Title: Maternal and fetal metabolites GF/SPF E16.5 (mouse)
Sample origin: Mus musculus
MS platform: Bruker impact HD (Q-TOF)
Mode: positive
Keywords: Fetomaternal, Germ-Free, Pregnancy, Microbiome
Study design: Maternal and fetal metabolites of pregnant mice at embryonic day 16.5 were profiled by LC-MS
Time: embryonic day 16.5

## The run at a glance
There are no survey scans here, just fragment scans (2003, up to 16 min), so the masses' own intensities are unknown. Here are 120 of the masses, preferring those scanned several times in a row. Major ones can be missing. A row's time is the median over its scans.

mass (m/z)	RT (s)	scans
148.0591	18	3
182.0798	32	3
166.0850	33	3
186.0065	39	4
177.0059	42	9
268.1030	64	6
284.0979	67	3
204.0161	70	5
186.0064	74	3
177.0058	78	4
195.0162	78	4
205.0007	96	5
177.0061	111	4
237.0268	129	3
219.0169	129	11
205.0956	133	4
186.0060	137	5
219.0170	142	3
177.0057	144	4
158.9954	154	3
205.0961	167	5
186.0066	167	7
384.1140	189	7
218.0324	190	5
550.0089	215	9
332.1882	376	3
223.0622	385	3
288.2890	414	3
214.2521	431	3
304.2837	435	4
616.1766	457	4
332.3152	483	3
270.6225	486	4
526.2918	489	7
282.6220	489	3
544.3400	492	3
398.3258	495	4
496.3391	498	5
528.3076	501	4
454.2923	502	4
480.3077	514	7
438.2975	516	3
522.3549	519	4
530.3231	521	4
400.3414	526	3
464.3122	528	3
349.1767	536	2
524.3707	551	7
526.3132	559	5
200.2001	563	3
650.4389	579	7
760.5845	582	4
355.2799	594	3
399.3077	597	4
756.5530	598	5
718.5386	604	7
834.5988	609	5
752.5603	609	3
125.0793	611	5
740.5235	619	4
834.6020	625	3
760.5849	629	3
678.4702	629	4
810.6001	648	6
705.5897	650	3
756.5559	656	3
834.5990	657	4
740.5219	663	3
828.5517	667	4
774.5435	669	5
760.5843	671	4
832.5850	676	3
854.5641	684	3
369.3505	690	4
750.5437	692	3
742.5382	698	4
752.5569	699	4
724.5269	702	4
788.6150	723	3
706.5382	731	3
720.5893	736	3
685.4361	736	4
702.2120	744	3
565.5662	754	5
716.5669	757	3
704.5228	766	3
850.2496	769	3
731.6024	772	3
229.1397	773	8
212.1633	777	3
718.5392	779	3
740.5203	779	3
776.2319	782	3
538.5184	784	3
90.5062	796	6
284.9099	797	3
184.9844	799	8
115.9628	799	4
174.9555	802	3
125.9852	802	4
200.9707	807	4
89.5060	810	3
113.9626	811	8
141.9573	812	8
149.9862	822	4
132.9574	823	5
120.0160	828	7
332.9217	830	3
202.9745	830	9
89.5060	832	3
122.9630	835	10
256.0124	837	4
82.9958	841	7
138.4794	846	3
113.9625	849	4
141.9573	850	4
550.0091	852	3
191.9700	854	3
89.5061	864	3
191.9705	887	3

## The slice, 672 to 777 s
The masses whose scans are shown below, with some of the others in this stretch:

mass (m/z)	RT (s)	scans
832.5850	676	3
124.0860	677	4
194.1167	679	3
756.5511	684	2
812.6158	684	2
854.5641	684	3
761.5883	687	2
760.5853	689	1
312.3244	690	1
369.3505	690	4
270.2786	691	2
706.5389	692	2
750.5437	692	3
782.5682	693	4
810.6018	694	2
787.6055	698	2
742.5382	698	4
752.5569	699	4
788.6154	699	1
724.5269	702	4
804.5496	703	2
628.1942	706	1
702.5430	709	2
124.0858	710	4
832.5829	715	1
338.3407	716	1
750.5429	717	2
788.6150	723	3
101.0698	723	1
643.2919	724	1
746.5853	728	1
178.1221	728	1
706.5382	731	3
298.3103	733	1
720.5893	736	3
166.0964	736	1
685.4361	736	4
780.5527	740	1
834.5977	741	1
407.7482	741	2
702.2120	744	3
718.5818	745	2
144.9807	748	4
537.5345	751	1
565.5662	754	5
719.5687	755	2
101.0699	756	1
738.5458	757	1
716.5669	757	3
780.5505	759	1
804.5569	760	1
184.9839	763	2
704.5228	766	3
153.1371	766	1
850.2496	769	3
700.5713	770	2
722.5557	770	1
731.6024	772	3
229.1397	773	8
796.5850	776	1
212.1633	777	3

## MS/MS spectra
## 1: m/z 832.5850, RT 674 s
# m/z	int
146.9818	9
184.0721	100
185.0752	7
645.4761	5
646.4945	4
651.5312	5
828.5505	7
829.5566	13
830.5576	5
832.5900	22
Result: Likely formula C48H82NO8P ([M+H]+, ion C48H83NO8P+).
Peak assignments: m/z 184.0721 C5H15NO4P+; m/z 646.4945 C39H69NO4P+; m/z 832.5900 C48H83NO8P+ (precursor)

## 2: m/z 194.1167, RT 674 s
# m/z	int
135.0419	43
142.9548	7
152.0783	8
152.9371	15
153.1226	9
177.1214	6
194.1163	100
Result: The ion is C11H16NO2+. This scan alone may not settle the call.

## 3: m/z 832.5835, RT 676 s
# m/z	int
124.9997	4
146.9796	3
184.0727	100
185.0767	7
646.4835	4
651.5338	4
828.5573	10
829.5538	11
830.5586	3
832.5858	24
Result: Likely formula C48H82NO8P ([M+H]+, ion C48H83NO8P+).
Peak assignments: m/z 124.9997 C2H6O4P+; m/z 184.0727 C5H15NO4P+; m/z 832.5858 C48H83NO8P+ (precursor)

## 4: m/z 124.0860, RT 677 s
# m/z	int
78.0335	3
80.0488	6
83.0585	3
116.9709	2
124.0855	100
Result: The ion is C6H10N3+.
Peak assignments: m/z 78.0335 C5H4N+ (loss of CH6N2); m/z 80.0488 C5H6N+ (loss of CH4N2); m/z 124.0855 C6H10N3+ (precursor)

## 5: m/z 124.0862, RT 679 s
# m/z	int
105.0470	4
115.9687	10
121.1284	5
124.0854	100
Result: The ion is C6H10N3+. This scan alone may not settle the call.

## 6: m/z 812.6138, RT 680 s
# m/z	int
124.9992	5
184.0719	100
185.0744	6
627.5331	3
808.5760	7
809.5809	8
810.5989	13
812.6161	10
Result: PC 38:3, C46H86NO8P, [M+H]+; phosphatidylcholine by its class-specific fragments. Sum composition; the individual chains are not resolved.
Peak assignments: m/z 124.9992 C2H6O4P+; m/z 184.0719 C5H15NO4P+; m/z 812.6161 C46H87NO8P+ (precursor)

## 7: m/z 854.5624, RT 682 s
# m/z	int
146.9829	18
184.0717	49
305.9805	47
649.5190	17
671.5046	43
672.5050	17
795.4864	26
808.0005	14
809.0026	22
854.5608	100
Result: The ion is C48H82NNaO8P+. Class: Glycerophospholipids. This scan alone may not settle the call.
Peak assignments: m/z 146.9829 C4H4O4P+; m/z 671.5046 C45H67O4+; m/z 795.4864 C45H73NaO8P+ (loss of C3H9N); m/z 854.5608 C48H82NNaO8P+ (precursor)

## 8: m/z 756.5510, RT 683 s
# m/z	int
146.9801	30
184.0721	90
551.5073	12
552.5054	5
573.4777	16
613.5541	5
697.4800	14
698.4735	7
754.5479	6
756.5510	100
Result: Likely formula C42H78NO8P ([M+H]+, ion C42H79NO8P+). Class: Glycerophospholipids.
Peak assignments: m/z 184.0721 C5H15NO4P+; m/z 551.5073 C38H65NO+•; m/z 613.5541 C41H73O3+; m/z 697.4800 C39H70O8P+ (loss of C3H9N); m/z 698.4735 C38H69NO8P+ (loss of C4H10)

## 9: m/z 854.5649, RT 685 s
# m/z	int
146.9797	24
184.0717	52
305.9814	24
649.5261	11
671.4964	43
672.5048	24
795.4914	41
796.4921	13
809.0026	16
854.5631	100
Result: The ion is C48H82NNaO8P+. Class: Glycerophospholipids.
Peak assignments: m/z 795.4914 C45H73NaO8P+ (loss of C3H9N); m/z 854.5631 C48H82NNaO8P+ (precursor)

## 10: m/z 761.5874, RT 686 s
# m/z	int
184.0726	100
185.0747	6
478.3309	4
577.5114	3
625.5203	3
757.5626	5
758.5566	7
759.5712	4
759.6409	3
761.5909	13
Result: Probably PC 34:1, C42H82NO8P, as [M+H]+. What was isolated is the M+1 isotope of that ion.

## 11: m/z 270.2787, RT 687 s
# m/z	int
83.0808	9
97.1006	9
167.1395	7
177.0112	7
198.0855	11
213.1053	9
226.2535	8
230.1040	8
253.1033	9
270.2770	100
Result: Ion formula probably C17H36NO+.

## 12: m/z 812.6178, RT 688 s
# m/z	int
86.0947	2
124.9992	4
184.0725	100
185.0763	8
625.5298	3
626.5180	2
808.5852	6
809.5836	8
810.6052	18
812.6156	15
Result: phosphatidylcholine; PC 38:3; C46H86NO8P; [M+H]+.
Peak assignments: m/z 124.9992 C2H6O4P+; m/z 184.0725 C5H15NO4P+; m/z 812.6156 C46H87NO8P+ (precursor)

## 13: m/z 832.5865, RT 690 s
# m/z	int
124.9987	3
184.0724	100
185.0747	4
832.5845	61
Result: Fragments are those of a phosphatidylcholine. Mass fits PC 40:7, C48H82NO8P, as [M+H]+.
Peak assignments: m/z 184.0724 C5H15NO4P+; m/z 832.5845 C48H83NO8P+ (precursor)

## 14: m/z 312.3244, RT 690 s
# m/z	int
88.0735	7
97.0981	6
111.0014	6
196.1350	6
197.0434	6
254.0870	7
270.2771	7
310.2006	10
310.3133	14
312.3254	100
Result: Ion formula probably C20H42NO+. This spectrum alone may not be enough to confirm it.

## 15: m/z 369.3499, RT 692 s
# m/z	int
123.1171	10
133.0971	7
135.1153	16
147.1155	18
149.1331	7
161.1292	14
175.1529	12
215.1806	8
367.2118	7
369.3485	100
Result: Ion formula probably C27H45+.

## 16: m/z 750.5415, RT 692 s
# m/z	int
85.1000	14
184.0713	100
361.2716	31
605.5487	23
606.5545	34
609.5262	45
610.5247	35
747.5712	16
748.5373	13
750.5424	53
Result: Ion formula probably C43H77NO7P+. Class: Glycerophospholipids.
Peak assignments: m/z 85.1000 C6H13+; m/z 361.2716 C23H37O3+; m/z 605.5487 C39H73O4+; m/z 609.5262 C41H69O3+; m/z 750.5424 C43H77NO7P+ (precursor)

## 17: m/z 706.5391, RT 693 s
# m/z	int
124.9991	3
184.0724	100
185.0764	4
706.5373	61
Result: Fragments are those of a phosphatidylcholine. Mass fits PC 30:0, C38H76NO8P, as [M+H]+. Only the total of carbons and double bonds is known.
Peak assignments: m/z 184.0724 C5H15NO4P+; m/z 706.5373 C38H77NO8P+ (precursor)

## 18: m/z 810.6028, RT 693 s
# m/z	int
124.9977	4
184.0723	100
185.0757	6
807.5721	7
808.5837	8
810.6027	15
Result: Fragments are those of a phosphatidylcholine. Mass fits PC 38:4, C46H84NO8P, as [M+H]+.
Peak assignments: m/z 184.0723 C5H15NO4P+; m/z 810.6027 C46H85NO8P+ (precursor)

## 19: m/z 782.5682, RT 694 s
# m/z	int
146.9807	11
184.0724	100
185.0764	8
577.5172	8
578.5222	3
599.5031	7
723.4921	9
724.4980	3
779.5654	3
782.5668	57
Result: The ion is C42H82NNaO8P+. Class: Glycerophospholipids.
Peak assignments: m/z 146.9807 C2H5NaO4P+; m/z 723.4921 C39H73NaO8P+ (loss of C3H9N); m/z 782.5668 C42H82NNaO8P+ (precursor)

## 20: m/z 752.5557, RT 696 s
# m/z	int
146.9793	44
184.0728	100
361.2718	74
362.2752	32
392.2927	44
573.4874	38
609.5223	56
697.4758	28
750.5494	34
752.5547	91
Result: Ion formula probably C43H79NO7P+. Class: Glycerophospholipids.
Peak assignments: m/z 184.0728 C5H15NO4P+; m/z 361.2718 C23H37O3+; m/z 573.4874 C37H65O4+

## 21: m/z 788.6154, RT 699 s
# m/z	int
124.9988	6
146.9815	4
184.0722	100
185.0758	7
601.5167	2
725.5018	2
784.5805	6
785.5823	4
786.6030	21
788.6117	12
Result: Likely formula C44H86NO8P ([M+H]+, ion C44H87NO8P+). Class: Glycerophospholipids.
Peak assignments: m/z 124.9988 C2H6O4P+; m/z 184.0722 C5H15NO4P+; m/z 788.6117 C44H87NO8P+ (precursor)

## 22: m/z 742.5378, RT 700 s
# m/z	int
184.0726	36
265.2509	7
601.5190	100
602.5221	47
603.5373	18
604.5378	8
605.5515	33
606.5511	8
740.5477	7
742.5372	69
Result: The ion is C41H77NO8P+. Class: Glycerophospholipids.
Peak assignments: m/z 184.0726 C5H15NO4P+; m/z 265.2509 C18H33O+; m/z 601.5190 C39H69O4+; m/z 603.5373 C39H71O4+; m/z 605.5515 C39H73O4+; m/z 742.5372 C41H77NO8P+ (precursor)

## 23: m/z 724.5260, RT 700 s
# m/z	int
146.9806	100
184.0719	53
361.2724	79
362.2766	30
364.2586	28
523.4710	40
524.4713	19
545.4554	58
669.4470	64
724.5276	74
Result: Ion formula probably C41H75NO7P+. Class: Glycerophospholipids.
Peak assignments: m/z 184.0719 C5H15NO4P+; m/z 361.2724 C23H37O3+; m/z 364.2586 C18H39NO4P+; m/z 523.4710 C33H63O4+; m/z 545.4554 C35H61O4+; m/z 724.5276 C41H75NO7P+ (precursor)

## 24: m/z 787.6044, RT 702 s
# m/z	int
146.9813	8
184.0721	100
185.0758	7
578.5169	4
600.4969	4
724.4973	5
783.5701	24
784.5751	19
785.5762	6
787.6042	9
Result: The ion is C44H85NO8P+. Class: Glycerophospholipids. What was isolated is the M+1 isotope of that ion.

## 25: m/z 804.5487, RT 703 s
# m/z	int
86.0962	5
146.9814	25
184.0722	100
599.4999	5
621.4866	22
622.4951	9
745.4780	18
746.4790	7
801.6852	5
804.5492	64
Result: Lipid PC 38:7 (C46H78NO8P, [M+H]+); chains and positions are not fixed.
Peak assignments: m/z 86.0962 C5H12N+; m/z 184.0722 C5H15NO4P+; m/z 599.4999 C39H67O4+; m/z 745.4780 C43H70O8P+ (loss of C3H9N); m/z 804.5492 C46H79NO8P+ (precursor)

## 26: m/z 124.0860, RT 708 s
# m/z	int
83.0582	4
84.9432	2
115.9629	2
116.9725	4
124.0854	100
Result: Ion formula probably C6H10N3+. This scan alone may not settle the call.

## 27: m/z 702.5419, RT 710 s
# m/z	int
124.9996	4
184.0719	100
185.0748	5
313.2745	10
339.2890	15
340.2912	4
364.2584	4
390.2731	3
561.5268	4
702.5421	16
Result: The ion is C39H77NO7P+. Class: Glycerophospholipids.
Peak assignments: m/z 124.9996 C2H6O4P+; m/z 184.0719 C5H15NO4P+; m/z 313.2745 C19H37O3+; m/z 339.2890 C21H39O3+; m/z 702.5421 C39H77NO7P+ (precursor)

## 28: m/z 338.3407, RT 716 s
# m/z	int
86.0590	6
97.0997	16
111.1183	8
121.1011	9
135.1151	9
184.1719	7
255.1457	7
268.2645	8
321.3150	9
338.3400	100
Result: The ion is C22H44NO+.

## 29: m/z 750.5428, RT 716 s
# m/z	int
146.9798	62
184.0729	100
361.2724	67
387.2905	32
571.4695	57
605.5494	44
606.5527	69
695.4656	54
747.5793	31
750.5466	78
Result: Ion formula probably C43H77NO7P+. Class: Glycerophospholipids.
Peak assignments: m/z 184.0729 C5H15NO4P+; m/z 361.2724 C23H37O3+; m/z 571.4695 C37H63O4+; m/z 605.5494 C39H73O4+; m/z 750.5466 C43H77NO7P+ (precursor)

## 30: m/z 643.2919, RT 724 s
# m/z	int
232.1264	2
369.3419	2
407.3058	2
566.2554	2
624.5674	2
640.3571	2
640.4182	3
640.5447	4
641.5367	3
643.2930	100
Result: The ion is C33H50NaO7P2+. This ion alone may not settle the call.

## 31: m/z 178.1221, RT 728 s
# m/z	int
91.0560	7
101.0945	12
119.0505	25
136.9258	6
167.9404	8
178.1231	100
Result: Ion formula probably C11H16NO+. This scan alone may not settle the call.

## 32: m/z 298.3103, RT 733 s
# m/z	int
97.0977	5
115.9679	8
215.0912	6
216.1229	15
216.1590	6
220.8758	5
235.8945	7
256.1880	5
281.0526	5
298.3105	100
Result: Ion formula probably C19H40NO+.

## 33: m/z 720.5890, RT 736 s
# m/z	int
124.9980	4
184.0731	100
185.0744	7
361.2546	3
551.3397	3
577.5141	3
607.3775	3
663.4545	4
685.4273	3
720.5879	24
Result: Level 3: PC O-32:0 | C40H82NO7P | [M+H]+.
Peak assignments: m/z 184.0731 C5H15NO4P+; m/z 720.5879 C40H83NO7P+ (precursor)

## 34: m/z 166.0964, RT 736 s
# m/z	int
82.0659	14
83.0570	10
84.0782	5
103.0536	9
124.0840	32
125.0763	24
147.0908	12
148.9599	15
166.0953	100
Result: No annotation.

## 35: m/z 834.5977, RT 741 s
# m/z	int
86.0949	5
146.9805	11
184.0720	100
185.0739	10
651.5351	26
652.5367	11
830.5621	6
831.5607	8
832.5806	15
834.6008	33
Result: Lipid PC 40:6 (C48H84NO8P, [M+H]+); chains and positions are not fixed.
Peak assignments: m/z 184.0720 C5H15NO4P+; m/z 834.6008 C48H85NO8P+ (precursor)

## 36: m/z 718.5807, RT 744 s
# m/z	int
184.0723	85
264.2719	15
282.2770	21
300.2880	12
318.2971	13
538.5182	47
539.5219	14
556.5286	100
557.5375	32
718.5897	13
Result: Losses from the precursor: C6H10O5 to 556.5286, C6H12O6 to 538.5182.

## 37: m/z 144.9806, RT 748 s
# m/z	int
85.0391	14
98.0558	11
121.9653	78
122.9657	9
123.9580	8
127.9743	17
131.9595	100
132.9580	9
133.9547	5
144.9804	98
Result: Reads as inorganic or metal-containing ion.

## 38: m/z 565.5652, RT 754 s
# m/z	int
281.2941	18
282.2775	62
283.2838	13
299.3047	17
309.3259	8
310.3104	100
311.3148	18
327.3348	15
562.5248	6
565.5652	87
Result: Likely formula C36H72N2O2 ([M+H]+, ion C36H73N2O2+).
Peak assignments: m/z 281.2941 C18H37N2+; m/z 282.2775 C18H36NO+; m/z 299.3047 C18H39N2O+; m/z 309.3259 C20H41N2+; m/z 310.3104 C20H40NO+; m/z 327.3348 C20H43N2O+; m/z 565.5652 C36H73N2O2+ (precursor)
Structure candidates for C36H72N2O2 [M+H]+, most likely first: 0.53 N-[2-(hexadecanoylamino)ethyl]octadecanamide, CCCCCCCCCCCCCCCCCC(=O)NCCNC(=O)CCCCCCCCCCCCCCC; 0.47 none of these

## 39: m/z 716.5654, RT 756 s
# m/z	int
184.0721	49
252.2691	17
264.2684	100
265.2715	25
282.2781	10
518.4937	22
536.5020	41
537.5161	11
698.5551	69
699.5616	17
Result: Losses from the precursor: H2O to 698.5551, C6H12O6 to 536.5020.

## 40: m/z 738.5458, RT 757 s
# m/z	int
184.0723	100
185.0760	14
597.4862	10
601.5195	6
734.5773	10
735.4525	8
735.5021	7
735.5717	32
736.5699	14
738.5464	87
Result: Lipid: PC O-34:5 (C42H76NO7P, [M+H]+). Sum composition; the individual chains are not resolved.
Peak assignments: m/z 184.0723 C5H15NO4P+; m/z 601.5195 C39H69O4+; m/z 738.5464 C42H77NO7P+ (precursor)

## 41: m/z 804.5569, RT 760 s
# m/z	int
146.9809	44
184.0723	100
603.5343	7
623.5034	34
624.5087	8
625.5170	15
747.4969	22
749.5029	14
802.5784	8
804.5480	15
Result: Probably PC 38:7, C46H78NO8P, as [M+H]+. This scan alone may not settle the call.
Peak assignments: m/z 184.0723 C5H15NO4P+; m/z 603.5343 C39H71O4+; m/z 747.4969 C43H72O8P+ (loss of C3H7N); m/z 804.5480 C46H79NO8P+ (precursor)

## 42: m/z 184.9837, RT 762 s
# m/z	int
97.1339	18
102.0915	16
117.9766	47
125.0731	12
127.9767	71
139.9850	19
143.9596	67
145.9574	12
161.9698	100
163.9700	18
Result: Reads as inorganic or metal-containing ion.

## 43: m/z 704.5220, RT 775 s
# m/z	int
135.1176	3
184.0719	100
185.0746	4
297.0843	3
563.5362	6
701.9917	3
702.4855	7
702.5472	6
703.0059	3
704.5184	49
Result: phosphatidylcholine; PC 30:1; C38H74NO8P; [M+H]+.
Peak assignments: m/z 184.0719 C5H15NO4P+; m/z 563.5362 C37H71O3+; m/z 704.5184 C38H75NO8P+ (precursor)

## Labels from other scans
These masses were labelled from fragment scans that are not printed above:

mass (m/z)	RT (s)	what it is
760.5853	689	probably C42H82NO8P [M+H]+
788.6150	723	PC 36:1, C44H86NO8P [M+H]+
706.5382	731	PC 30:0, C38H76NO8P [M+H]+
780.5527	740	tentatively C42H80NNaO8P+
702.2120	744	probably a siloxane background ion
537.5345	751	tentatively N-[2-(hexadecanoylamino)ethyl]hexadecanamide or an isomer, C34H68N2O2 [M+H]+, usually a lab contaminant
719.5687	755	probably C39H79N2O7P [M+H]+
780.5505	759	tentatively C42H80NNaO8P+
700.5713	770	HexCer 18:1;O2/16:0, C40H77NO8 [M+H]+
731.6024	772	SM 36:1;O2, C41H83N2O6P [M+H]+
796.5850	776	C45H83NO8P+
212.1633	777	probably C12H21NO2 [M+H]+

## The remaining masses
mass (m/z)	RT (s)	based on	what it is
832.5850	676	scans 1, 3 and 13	PC 40:7, C48H82NO8P [M+H]+
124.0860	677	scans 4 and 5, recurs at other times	C6H10N3+ (perhaps background, or a peak's tail)
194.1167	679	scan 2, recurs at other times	probably C11H16NO2+ (perhaps background, or a peak's tail)
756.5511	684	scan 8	probably C42H78NO8P [M+H]+
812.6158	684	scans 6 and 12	PC 38:3, C46H86NO8P [M+H]+
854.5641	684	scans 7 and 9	probably C48H82NNaO8P+
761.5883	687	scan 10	perhaps an isotope peak of C42H83NO8P+
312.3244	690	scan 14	tentatively C20H42NO+
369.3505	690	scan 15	tentatively C27H45+
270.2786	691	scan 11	tentatively C17H36NO+
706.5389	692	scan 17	PC 30:0, C38H76NO8P [M+H]+
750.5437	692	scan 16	tentatively C43H77NO7P+
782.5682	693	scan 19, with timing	probably [M+Na]+ of the molecule that gives 760.5853 (C42H82NO8P)
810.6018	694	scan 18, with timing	PC 38:4, C46H84NO8P [M+H]+, though it may just be [M+Na]+ of the molecule that gives 788.6154 (C44H86NO8P)
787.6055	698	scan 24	perhaps an isotope peak of C44H85NO8P+
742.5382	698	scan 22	C41H77NO8P+
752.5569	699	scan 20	tentatively C43H79NO7P+
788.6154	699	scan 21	probably C44H86NO8P [M+H]+
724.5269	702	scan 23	tentatively C41H75NO7P+
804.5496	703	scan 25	PC 38:7, C46H78NO8P [M+H]+
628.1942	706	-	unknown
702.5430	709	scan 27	C39H77NO7P+
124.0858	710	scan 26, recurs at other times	tentatively C6H10N3+ (perhaps background, or a peak's tail)
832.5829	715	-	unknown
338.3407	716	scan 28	probably C22H44NO+
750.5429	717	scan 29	tentatively C43H77NO7P+
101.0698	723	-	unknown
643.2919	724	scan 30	probably C33H50NaO7P2+
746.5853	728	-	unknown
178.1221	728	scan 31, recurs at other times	tentatively C11H16NO+ (perhaps background, or a peak's tail)
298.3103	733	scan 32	tentatively C19H40NO+
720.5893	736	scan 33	PC O-32:0, C40H82NO7P [M+H]+
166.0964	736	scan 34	unknown
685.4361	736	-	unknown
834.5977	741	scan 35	PC 40:6, C48H84NO8P [M+H]+
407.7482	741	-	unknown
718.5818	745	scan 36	unknown
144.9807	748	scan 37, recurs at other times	probably an inorganic or metal-containing ion (perhaps background, or a peak's tail)
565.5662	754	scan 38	probably C36H72N2O2 [M+H]+
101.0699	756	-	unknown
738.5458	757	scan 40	PC O-34:5, C42H76NO7P [M+H]+
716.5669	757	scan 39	unknown
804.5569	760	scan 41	likely PC 38:7, C46H78NO8P [M+H]+
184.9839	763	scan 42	probably an inorganic or metal-containing ion
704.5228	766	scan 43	PC 30:1, C38H74NO8P [M+H]+
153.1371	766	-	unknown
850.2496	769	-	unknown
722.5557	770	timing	probably [M+Na]+ of the molecule that gives 700.5713 (HexCer 18:1;O2/16:0)
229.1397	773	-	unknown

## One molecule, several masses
- At 689 s, 2 masses probably come from one molecule, C42H82NO8P: 760.5853 [M+H]+ and 782.5682 [M+Na]+.
- At 770 s, 2 masses probably come from one molecule, HexCer 18:1;O2/16:0 (C40H77NO8): 700.5713 [M+H]+ and 722.5557 [M+Na]+.